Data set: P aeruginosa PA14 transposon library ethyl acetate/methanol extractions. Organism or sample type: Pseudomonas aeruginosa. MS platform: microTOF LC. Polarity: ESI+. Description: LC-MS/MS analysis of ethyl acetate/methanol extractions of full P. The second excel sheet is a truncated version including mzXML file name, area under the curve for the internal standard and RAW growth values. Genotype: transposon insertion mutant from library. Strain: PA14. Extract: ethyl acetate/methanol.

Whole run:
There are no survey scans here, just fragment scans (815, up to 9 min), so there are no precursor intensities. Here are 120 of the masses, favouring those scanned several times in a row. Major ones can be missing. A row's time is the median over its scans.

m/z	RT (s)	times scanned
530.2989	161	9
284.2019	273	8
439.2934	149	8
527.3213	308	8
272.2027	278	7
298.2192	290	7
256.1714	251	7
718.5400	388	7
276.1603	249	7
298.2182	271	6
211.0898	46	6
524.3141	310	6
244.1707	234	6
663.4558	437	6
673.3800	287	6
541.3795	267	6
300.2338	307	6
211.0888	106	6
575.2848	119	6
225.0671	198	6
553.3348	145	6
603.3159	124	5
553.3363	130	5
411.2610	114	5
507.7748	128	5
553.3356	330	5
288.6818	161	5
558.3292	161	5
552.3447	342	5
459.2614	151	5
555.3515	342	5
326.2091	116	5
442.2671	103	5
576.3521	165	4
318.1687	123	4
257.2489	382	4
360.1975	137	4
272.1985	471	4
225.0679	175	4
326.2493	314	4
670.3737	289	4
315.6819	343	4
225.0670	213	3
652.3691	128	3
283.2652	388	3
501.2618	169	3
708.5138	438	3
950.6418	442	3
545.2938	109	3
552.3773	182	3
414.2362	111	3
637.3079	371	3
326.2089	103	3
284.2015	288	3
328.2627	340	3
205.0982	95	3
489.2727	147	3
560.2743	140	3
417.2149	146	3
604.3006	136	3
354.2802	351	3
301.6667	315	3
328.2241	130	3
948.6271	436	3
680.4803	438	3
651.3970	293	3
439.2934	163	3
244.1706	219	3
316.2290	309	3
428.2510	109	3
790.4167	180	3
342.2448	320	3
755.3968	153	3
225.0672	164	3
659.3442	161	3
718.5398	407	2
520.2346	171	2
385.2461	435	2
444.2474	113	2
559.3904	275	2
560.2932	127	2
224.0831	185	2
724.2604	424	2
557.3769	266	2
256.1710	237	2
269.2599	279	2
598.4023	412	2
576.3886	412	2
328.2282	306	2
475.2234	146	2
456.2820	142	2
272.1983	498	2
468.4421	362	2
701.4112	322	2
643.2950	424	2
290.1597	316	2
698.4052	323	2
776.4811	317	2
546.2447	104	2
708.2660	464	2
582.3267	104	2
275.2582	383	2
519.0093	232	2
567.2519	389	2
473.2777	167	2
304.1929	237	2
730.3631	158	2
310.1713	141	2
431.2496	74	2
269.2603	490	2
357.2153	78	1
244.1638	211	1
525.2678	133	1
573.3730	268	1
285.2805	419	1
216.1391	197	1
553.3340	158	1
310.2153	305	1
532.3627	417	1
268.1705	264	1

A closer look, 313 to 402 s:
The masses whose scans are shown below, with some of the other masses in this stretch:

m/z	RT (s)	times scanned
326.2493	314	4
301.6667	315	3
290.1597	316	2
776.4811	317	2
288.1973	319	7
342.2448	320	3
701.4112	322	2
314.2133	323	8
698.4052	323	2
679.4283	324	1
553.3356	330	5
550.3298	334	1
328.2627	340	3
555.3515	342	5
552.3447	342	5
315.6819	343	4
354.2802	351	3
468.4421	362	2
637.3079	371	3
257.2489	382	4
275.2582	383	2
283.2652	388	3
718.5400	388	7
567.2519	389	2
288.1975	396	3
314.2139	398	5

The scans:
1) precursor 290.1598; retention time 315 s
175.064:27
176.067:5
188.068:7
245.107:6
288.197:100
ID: Tentative composition C14H20N5O2+. Some main peaks are unassigned, so the spectrum may be mixed.

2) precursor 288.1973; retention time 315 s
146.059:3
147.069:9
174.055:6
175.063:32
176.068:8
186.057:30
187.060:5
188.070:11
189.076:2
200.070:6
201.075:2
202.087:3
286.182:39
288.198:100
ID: Likely calcium adduct ion: CaC17H30N+.

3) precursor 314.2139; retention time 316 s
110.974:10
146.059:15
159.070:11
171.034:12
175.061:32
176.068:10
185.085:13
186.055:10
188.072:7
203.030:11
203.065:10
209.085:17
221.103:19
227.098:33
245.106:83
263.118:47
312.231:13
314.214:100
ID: Tentative composition C20H28NO2+. This scan alone may not settle the call. Some main peaks are unassigned, so the spectrum may be mixed.

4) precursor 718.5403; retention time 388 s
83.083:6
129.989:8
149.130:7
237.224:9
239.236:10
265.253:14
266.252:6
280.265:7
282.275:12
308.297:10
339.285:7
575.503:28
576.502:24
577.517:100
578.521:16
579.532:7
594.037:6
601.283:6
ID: Likely the lipid PE 34:1 (C39H76NO8P, [M+H]+).
Annotated peaks: 239.236: C16H31O+; 265.253: C18H33O+; 280.265: C18H34NO+; 308.297: C20H38NO+; 575.503: C37H67O4+; 576.502: C36H66NO4+; 577.517: C37H69O4+

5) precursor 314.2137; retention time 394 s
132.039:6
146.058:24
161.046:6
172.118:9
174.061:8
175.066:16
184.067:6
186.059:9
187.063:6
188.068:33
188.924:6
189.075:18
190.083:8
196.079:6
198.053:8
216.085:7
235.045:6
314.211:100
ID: Tentative composition C20H28NO2+. This scan alone may not settle the call.

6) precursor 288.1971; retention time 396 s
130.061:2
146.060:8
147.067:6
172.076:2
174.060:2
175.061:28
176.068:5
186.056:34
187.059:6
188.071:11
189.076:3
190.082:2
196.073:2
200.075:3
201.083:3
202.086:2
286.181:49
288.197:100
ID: Composition C18H26NO2+; not identified further.

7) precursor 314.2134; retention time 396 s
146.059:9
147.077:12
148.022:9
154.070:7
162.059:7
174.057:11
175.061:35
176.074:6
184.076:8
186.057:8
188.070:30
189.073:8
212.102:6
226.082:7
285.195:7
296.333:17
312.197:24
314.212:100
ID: Tentative composition C20H28NO2+.

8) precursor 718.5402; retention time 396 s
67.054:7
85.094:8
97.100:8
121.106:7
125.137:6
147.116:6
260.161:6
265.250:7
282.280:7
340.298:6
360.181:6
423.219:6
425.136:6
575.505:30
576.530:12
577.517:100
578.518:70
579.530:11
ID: Ion C39H77NO8P+, likely [M+H]+ of C39H76NO8P; structure open. Likely class: Glycerophospholipids.
Annotated peaks: 67.054: C5H7+; 97.100: C7H13+; 147.116: C11H15+; 265.250: C18H33O+; 282.280: C18H36NO+; 340.298: C24H38N+; 575.505: C37H67O4+; 577.517: C37H69O4+

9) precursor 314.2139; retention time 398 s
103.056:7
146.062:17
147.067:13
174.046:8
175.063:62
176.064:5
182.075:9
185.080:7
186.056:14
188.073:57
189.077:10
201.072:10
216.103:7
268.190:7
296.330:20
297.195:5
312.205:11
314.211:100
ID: Tentative composition C20H28NO2+. This scan alone may not settle the call.

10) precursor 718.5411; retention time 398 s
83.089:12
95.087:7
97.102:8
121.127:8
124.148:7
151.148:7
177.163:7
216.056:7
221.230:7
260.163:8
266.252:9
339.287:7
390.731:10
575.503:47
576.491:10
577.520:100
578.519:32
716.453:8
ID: Ion C39H77NO8P+, likely [M+H]+ of C39H76NO8P; structure open.
Annotated peaks: 95.087: C7H11+; 97.102: C7H13+; 151.148: C11H19+; 177.163: C13H21+; 260.163: C16H22NO2+; 339.287: C21H39O3+; 575.503: C37H67O4+; 577.520: C37H69O4+

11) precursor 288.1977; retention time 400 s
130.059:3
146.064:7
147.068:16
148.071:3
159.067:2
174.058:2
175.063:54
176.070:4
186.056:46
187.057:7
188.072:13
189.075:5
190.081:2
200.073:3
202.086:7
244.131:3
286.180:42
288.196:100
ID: Composition C18H26NO2+; not identified further.

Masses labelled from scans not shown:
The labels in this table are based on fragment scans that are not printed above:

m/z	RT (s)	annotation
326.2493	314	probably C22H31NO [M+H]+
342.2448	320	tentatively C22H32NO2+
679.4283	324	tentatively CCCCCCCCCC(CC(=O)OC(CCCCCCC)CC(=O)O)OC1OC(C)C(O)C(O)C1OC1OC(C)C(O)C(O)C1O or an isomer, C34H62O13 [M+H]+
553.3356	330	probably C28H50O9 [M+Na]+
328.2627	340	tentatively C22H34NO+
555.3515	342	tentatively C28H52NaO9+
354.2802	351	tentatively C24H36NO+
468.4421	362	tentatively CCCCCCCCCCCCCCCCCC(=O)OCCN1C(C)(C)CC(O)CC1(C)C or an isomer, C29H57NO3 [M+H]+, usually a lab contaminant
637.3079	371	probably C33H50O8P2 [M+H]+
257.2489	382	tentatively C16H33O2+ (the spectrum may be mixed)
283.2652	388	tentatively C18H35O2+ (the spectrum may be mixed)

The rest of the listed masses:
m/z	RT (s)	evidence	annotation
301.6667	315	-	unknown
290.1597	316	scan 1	tentatively C14H20N5O2+ (the spectrum may be mixed)
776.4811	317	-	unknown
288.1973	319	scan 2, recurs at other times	probably a calcium adduct ion (perhaps background, or a peak's tail)
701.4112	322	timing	probably [M+Na]+ of the molecule that gives 679.4283 (C34H62O13)
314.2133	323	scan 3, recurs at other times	tentatively C20H28NO2+ (the spectrum may be mixed) (perhaps background, or a peak's tail)
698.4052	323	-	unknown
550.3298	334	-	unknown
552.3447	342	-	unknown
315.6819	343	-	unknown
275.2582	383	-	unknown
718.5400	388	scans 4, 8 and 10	likely PE 34:1, C39H76NO8P [M+H]+
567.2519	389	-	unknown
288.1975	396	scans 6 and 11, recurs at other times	probably C18H26NO2+ (perhaps background, or a peak's tail)
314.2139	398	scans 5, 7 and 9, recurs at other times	tentatively C20H28NO2+ (perhaps background, or a peak's tail)

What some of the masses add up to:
- At 324 s, 2 masses probably come from one molecule, tentatively CCCCCCCCCC(CC(=O)OC(CCCCCCC)CC(=O)O)OC1OC(C)C(O)C(O)C1OC1OC(C)C(O)C(O)C1O or an isomer (C34H62O13): 679.4283 [M+H]+ and 701.4112 [M+Na]+.